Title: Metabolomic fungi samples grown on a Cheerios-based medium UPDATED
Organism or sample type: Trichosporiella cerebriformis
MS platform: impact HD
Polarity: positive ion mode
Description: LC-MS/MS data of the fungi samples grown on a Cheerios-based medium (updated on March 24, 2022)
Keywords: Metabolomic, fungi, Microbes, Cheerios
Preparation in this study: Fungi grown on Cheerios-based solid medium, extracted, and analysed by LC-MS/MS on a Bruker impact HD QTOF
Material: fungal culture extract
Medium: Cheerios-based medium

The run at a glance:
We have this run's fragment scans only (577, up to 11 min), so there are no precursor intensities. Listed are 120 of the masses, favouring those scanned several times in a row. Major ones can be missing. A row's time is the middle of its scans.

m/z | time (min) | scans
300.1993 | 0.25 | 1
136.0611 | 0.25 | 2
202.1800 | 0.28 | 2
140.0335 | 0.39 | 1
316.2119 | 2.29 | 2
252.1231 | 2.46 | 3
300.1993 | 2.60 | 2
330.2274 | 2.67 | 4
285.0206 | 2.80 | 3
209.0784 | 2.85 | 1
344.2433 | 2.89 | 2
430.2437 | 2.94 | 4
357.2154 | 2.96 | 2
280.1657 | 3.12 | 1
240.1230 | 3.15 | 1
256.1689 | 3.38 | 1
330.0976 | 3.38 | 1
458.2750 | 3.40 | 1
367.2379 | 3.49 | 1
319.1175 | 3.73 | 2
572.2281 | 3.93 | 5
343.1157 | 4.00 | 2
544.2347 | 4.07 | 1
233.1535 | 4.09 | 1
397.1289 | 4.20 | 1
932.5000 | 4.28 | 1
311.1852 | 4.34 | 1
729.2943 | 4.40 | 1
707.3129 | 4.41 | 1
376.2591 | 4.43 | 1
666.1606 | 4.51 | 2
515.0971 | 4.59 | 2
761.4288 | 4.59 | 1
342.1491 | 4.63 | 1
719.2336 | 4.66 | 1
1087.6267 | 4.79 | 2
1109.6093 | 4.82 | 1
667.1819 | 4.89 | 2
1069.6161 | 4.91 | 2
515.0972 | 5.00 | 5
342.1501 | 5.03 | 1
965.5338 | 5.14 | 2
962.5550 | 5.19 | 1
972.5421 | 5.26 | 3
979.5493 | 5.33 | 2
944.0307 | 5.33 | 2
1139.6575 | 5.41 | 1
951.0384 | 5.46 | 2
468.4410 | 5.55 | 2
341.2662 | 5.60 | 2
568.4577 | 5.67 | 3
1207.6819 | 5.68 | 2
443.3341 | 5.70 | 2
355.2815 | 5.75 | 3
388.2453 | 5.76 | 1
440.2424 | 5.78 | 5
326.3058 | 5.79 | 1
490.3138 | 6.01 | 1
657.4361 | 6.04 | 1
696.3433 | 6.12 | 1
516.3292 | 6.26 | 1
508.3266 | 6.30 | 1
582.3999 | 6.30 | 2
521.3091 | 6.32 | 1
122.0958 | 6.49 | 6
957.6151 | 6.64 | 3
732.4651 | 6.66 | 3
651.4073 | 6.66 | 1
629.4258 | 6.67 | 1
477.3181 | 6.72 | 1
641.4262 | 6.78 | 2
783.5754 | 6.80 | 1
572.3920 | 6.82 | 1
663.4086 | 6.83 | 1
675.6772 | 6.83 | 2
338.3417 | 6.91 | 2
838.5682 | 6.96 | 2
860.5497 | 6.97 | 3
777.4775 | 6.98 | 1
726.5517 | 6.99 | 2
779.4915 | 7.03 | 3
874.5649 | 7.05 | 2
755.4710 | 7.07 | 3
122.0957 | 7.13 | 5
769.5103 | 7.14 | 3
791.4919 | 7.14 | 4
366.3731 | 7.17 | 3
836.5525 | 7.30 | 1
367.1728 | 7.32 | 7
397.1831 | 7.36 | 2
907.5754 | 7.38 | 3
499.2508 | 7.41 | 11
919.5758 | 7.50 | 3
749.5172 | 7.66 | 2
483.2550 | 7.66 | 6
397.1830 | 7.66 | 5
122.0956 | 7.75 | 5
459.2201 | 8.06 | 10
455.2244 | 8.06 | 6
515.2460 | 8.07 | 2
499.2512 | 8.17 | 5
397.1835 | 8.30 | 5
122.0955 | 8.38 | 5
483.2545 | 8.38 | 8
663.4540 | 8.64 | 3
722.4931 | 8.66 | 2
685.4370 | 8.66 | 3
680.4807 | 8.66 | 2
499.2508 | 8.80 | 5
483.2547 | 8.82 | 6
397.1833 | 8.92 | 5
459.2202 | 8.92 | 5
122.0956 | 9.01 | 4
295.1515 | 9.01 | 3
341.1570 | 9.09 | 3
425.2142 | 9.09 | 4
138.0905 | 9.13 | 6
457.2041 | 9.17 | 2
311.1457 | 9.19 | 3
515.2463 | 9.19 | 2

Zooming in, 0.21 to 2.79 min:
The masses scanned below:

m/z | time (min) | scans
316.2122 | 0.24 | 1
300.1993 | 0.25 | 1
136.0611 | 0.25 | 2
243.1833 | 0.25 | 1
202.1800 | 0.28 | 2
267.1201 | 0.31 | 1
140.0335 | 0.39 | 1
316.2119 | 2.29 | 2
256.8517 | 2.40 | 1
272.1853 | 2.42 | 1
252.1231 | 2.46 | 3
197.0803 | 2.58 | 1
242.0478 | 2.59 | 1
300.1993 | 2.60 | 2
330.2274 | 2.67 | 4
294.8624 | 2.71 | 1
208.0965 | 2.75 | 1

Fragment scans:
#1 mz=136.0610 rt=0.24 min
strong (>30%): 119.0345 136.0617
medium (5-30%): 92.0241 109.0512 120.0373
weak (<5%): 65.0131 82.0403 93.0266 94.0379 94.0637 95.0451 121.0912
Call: The ion is C5H6N5+. Confidence 1.00. Likely class: Imidazopyrimidines.
Annotated peaks: 92.0241 = C4H2N3+ (CH4N2 lost); 109.0512 = C4H5N4+ (HCN lost); 119.0345 = C5H3N4+ (NH3 lost); 136.0617 = C5H6N5+ precursor

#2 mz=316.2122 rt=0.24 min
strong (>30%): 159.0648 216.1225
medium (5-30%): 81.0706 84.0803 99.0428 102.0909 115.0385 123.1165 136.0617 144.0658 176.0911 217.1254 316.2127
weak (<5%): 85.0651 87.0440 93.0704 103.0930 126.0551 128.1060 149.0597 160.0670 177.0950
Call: Tentatively COC(=O)CCC(=O)OCCN1C(C)(C)CC(O)CC1(C)C or a related isomer (C16H29NO5, [M+H]+). Confidence 0.52.
Chance of each structure for C16H29NO5 [M+H]+: 0.37 COC(=O)CCC(=O)OCCN1C(C)(C)CC(O)CC1(C)C; 0.06 C=C(CC(=O)OC)OOCCN1C(C)(C)CC(O)CC1(C)C; 0.03 COC(=O)CCC(=O)OCCN1C(C)(C)CCC(O)C1(C)C; 0.54 other
Annotated peaks: 81.0706 = C6H9+; 84.0803 = C5H10N+; 99.0428 = C5H7O2+; 102.0909 = C5H12NO+; 115.0385 = C5H7O3+; 123.1165 = C9H15+ (C7H15NO5 lost); 144.0658 = C6H10NO3+ (C10H20O2 lost); 159.0648 = C7H11O4+ (C9H19NO lost); 176.0911 = C7H14NO4+ (C9H16O lost); 216.1225 = C10H18NO4+ (C6H12O lost); 316.2127 = C16H30NO5+ precursor

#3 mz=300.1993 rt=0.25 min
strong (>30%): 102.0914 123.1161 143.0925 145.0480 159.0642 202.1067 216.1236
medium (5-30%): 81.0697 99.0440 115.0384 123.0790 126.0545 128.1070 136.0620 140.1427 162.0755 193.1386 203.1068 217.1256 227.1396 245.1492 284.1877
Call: Likely magnesium adduct ion: MgC12H31NO4Na+. Confidence 0.56.

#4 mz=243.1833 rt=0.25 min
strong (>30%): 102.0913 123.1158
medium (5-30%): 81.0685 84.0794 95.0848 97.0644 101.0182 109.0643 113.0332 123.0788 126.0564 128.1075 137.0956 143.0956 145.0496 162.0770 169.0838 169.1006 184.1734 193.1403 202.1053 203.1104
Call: Low-mass fragments fit 169.1006 C13H13+, 123.1158 C9H15+, 102.0913 C5H12NO+, 95.0848 C7H11+. No confident formula. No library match.

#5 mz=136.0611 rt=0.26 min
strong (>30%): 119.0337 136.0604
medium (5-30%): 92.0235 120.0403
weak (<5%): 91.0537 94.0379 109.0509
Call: Best ion formula, uncertain: C5H6N5+. A better scan would help confirm this.

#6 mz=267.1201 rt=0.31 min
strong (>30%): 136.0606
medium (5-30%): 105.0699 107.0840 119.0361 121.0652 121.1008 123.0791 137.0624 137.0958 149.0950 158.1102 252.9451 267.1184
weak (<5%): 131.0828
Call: Best ion formula, uncertain: C10H15N6O3+. Confidence 0.72.
Chance of each structure for C10H14N6O3 [M+H]+: 0.09 2-(aminomethyl)-5-(6-aminopurin-9-yl)oxolane-3,4-diol, NCC1OC(n2cnc3c(N)ncnc32)C(O)C1O; 0.06 2'-Amino-2'-deoxyadenosine, Nc1ncnc2c1ncn2C1OC(CO)C(O)C1N; 0.85 other
Annotated peaks: 136.0606 = C5H6N5+ (C5H9NO3 lost); 267.1184 = C10H15N6O3+ precursor

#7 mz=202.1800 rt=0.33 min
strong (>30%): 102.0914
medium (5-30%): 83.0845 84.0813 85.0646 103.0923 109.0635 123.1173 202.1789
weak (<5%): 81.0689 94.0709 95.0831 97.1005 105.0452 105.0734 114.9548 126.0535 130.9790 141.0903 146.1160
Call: The ion is C11H24NO2+. A better scan would help confirm this. Confidence 0.96.
Chance of each structure for C11H23NO2 [M+H]+: 0.21 4-Hydroxy-1-(2-hydroxyethyl)-2,2,6,6-tetramethylpiperidine, CC1(C)CC(O)CC(C)(C)N1CCO; 0.79 other
Annotated peaks: 81.0689 = C6H9+; 83.0845 = C6H11+ (C5H13NO2 lost); 84.0813 = C5H10N+ (C6H14O2 lost); 85.0646 = C5H9O+ (C6H15NO lost); 102.0914 = C5H12NO+ (C6H12O lost); 109.0635 = C7H9O+; 123.1173 = C9H15+; 202.1789 = C11H24NO2+ precursor

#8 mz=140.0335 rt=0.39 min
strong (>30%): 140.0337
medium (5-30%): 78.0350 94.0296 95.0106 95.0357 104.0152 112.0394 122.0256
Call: Best ion formula, uncertain: C6H6NO3+. A better scan would help confirm this.

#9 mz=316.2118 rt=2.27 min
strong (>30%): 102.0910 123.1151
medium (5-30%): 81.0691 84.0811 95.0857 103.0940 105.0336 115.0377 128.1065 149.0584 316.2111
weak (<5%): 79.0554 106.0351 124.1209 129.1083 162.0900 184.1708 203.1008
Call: Ion C16H30NO5+, likely [M+H]+ of C16H29NO5; structure open. A better scan would help confirm this. Confidence 0.83.
Chance of each structure for C16H29NO5 [M+H]+: 0.17 COC(=O)CCC(=O)OCCN1C(C)(C)CC(O)CC1(C)C; 0.04 COC(=O)CCC(=O)OC1CC(C)(C)N(CCO)C(C)(C)C1 (in silico); 0.79 other
Annotated peaks: 81.0691 = C6H9+; 84.0811 = C5H10N+; 95.0857 = C7H11+; 102.0910 = C5H12NO+; 105.0336 = C7H5O+; 115.0377 = C5H7O3+; 128.1065 = C7H14NO+ (C9H16O4 lost); 149.0584 = C9H9O2+; 316.2111 = C16H30NO5+ precursor

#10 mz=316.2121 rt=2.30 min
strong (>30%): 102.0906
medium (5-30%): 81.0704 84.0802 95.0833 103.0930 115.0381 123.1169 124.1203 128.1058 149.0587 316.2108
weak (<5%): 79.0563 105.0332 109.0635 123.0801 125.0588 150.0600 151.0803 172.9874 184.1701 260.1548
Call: Ion C16H30NO5+, likely [M+H]+ of C16H29NO5; structure open. Confidence 0.89. Likely class: Fatty Acyls.
Chance of each structure for C16H29NO5 [M+H]+: 0.11 COC(=O)CCC(=O)OCCN1C(C)(C)CC(O)CC1(C)C; 0.03 CC1(C)CC(OC(=O)CCCC(=O)O)CC(C)(C)N1CCO (in silico); 0.03 COC(=O)CCC(=O)OC1CC(C)(C)N(CCO)C(C)(C)C1 (in silico); 0.83 other
Annotated peaks: 81.0704 = C6H9+; 84.0802 = C5H10N+; 102.0906 = C5H12NO+; 105.0332 = C7H5O+; 115.0381 = C5H7O3+; 123.1169 = C9H15+ (C7H15NO5 lost); 128.1058 = C7H14NO+ (C9H16O4 lost); 149.0587 = C9H9O2+; 316.2108 = C16H30NO5+ precursor

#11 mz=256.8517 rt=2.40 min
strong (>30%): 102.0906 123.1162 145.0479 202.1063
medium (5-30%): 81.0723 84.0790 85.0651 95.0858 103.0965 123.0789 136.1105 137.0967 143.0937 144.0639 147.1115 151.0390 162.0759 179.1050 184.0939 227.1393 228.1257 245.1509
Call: No confident formula. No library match.

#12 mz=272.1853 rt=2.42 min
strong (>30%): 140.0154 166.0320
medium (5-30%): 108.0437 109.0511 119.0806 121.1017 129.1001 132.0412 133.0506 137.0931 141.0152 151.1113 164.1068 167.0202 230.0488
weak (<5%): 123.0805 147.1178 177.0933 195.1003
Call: Best ion formula, uncertain: C14H26NO4+. This spectrum alone may not be enough to confirm it. Much of the strong signal is not assigned to this ion.

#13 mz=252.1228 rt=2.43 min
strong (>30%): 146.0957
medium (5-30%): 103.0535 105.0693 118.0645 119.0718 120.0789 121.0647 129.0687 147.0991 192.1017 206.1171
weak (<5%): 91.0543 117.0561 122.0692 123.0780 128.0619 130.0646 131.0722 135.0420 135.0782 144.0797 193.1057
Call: Ion C13H18NO4+, likely [M+H]+ of C13H17NO4; structure open. Confidence 1.00. Likely class: Carboxylic acids and derivatives.
Chance of each structure for C13H17NO4 [M+H]+: 0.24 1-methyl hydrogen 3-phenyl-2(s),2'(s)-iminodipropionate, COC(=O)C(Cc1ccccc1)NC(C)C(=O)O; 0.76 other
Annotated peaks: 103.0535 = C8H7+ (C5H11NO4 lost); 105.0693 = C8H9+ (C5H9NO4 lost); 118.0645 = C8H8N+ (C5H10O4 lost); 119.0718 = C8H9N+•; 121.0647 = C8H9O+ (C5H9NO3 lost); 129.0687 = C10H9+ (C3H9NO4 lost); 146.0957 = C10H12N+ (C3H6O4 lost); 192.1017 = C11H14NO2+ (C2H4O2 lost); 206.1171 = C12H16NO2+ (CH2O2 lost)

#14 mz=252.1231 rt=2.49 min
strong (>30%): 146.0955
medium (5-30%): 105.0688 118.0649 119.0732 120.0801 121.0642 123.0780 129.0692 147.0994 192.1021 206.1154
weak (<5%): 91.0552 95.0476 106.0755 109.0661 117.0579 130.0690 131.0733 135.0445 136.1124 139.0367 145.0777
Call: Ion C13H18NO4+, likely [M+H]+ of C13H17NO4; structure open. Confidence 0.99. Likely class: Carboxylic acids and derivatives.
Chance of each structure for C13H17NO4 [M+H]+: 0.24 1-methyl hydrogen 3-phenyl-2(s),2'(s)-iminodipropionate, COC(=O)C(Cc1ccccc1)NC(C)C(=O)O; 0.76 other
Annotated peaks: 105.0688 = C8H9+ (C5H9NO4 lost); 118.0649 = C8H8N+ (C5H10O4 lost); 120.0801 = C8H10N+ (C5H8O4 lost); 121.0642 = C8H9O+ (C5H9NO3 lost); 129.0692 = C10H9+ (C3H9NO4 lost); 146.0955 = C10H12N+ (C3H6O4 lost); 192.1021 = C11H14NO2+ (C2H4O2 lost)

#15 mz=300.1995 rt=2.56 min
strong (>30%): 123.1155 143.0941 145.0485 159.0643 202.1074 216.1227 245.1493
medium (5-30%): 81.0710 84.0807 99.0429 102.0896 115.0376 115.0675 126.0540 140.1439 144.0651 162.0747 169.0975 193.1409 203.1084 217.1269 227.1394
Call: Low-mass fragments fit 84.0807 C5H10N+. No confident formula. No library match.

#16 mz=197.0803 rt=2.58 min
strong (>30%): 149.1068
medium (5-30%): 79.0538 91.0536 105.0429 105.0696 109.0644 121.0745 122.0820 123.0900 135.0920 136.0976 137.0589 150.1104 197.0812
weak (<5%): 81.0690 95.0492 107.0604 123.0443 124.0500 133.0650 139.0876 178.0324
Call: Best ion formula, uncertain: C10H13O4+. Much of the strong signal is not assigned to this ion.

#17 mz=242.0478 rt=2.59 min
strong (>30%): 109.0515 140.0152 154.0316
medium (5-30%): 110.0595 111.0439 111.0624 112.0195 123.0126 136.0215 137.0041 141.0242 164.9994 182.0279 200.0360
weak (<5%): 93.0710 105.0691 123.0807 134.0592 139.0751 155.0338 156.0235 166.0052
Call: Ion C10H12NO4S+, likely [M+H]+ of C10H11NO4S; structure open. Confidence 0.91.
Chance of each structure for C10H11NO4S [M+H]+: 0.43 2-(5-acetamido-2-hydroxyphenyl)sulfanylacetic acid, CC(=O)Nc1ccc(O)c(SCC(=O)O)c1; 0.05 CC(=O)Nc1cc(SCC(=O)O)ccc1O (in silico); 0.52 other
Annotated peaks: 109.0515 = C6H7NO+•; 110.0595 = C6H8NO+ (C4H4O3S lost); 111.0439 = C6H7O2+ (C4H5NO2S lost); 134.0592 = C8H8NO+ (C2H4O3S lost); 136.0215 = C7H6NS+ (C3H6O4 lost); 139.0751 = C8H11O2+ (C2HNO2S lost); 140.0152 = C6H6NOS+ (C4H6O3 lost); 141.0242 = C6H7NOS+•; 154.0316 = C7H8NOS+ (C3H4O3 lost); 164.9994 = C8H5O2S+ (C2H7NO2 lost); 200.0360 = C8H10NO3S+ (C2H2O lost)

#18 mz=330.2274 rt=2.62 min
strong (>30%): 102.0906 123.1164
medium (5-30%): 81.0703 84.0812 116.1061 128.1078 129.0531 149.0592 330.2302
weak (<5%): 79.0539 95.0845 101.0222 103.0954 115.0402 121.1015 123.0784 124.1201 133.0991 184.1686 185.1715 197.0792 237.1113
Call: Ion C17H32NO5+, likely [M+H]+ of C17H31NO5; structure open. Confidence 0.77.
Chance of each structure for C17H31NO5 [M+H]+: 0.19 CCOC(=O)CCC(=O)OC1CC(C)(C)N(CCO)C(C)(C)C1 (in silico); 0.81 other
Annotated peaks: 81.0703 = C6H9+; 84.0812 = C5H10N+; 95.0845 = C7H11+; 101.0222 = C4H5O3+; 102.0906 = C5H12NO+; 116.1061 = C6H14NO+; 123.1164 = C9H15+; 149.0592 = C9H9O2+; 330.2302 = C17H32NO5+ precursor

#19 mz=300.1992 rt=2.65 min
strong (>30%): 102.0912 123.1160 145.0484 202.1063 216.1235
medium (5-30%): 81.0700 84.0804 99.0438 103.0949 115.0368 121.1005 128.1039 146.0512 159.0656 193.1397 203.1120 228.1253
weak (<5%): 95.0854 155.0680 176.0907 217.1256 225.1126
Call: Likely magnesium adduct ion: MgC12H31NO4Na+. Confidence 0.56.

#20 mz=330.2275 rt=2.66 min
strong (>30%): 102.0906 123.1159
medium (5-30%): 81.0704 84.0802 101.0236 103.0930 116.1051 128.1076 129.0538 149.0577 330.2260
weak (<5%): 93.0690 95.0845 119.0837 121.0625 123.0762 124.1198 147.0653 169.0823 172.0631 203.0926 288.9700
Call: Ion C17H32NO5+, likely [M+H]+ of C17H31NO5; structure open. Confidence 0.87. Likely class: Fatty Acyls.
Chance of each structure for C17H31NO5 [M+H]+: 0.20 CCOC(=O)CCC(=O)OC1CC(C)(C)N(CCO)C(C)(C)C1 (in silico); 0.03 CCOC(=O)CCC(=O)OC(C)N1C(C)(C)CC(O)CC1(C)C; 0.77 other
Annotated peaks: 81.0704 = C6H9+; 84.0802 = C5H10N+; 101.0236 = C4H5O3+; 102.0906 = C5H12NO+; 123.1159 = C9H15+; 129.0538 = C6H9O3+; 330.2260 = C17H32NO5+ precursor

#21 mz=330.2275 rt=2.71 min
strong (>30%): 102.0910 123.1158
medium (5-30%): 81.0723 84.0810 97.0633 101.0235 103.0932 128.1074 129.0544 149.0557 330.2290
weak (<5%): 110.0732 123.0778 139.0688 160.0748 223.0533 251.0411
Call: Ion C17H32NO5+, likely [M+H]+ of C17H31NO5; structure open. Confidence 0.88. Likely class: Fatty Acyls.
Chance of each structure for C17H31NO5 [M+H]+: 0.20 CCOC(=O)CCC(=O)OC1CC(C)(C)N(CCO)C(C)(C)C1 (in silico); 0.03 CCOC(=O)CCC(=O)OC(C)N1C(C)(C)CC(O)CC1(C)C; 0.77 other
Annotated peaks: 84.0810 = C5H10N+; 101.0235 = C4H5O3+; 102.0910 = C5H12NO+; 123.1158 = C9H15+; 128.1074 = C7H14NO+; 129.0544 = C6H9O3+; 330.2290 = C17H32NO5+ precursor

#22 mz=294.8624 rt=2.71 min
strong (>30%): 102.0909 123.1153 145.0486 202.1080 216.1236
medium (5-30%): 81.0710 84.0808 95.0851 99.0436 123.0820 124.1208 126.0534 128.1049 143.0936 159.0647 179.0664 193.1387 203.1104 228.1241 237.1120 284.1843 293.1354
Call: Low-mass fragments fit 84.0808 C5H10N+. No confident formula. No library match.

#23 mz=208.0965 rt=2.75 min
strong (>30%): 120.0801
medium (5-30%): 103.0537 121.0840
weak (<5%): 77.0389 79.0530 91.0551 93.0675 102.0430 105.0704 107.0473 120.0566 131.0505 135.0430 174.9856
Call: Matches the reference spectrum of N-acetylphenylalanine. Formula C11H13NO3, ion [M+H]+, structure CC(=O)NC(Cc1ccccc1)C(=O)O. Isomers are not excluded. (Organic acids and derivatives > Carboxylic acids and derivatives).
Annotated peaks: 77.0389 = C6H5+ phenyl; 79.0530 = C6H7+ (*c1ccccc1); 103.0537 = C8H7+ (C3H7NO3 lost); 120.0801 = C8H10N+ phenylalanine immonium

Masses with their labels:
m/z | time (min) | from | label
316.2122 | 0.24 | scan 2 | tentatively COC(=O)CCC(=O)OCCN1C(C)(C)CC(O)CC1(C)C or an isomer, C16H29NO5 [M+H]+, usually a lab contaminant
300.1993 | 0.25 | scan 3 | probably a magnesium adduct ion
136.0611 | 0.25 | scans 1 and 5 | C5H6N5+
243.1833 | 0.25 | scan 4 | unknown
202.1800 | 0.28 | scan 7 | probably C11H24NO2+
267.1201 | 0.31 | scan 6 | tentatively C10H15N6O3+
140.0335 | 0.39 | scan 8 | tentatively C6H6NO3+
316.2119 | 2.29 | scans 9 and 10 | probably C16H29NO5 [M+H]+
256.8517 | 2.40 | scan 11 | unknown
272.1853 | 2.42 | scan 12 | tentatively C14H26NO4+ (the spectrum may be mixed)
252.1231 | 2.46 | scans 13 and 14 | probably C13H17NO4 [M+H]+
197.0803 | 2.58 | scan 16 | tentatively C10H13O4+ (the spectrum may be mixed)
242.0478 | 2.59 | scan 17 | probably C10H11NO4S [M+H]+
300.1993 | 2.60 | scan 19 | probably a magnesium adduct ion
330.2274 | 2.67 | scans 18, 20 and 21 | probably C17H31NO5 [M+H]+
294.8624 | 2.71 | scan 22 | unknown
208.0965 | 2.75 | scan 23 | putatively N-acetylphenylalanine, C11H13NO3 [M+H]+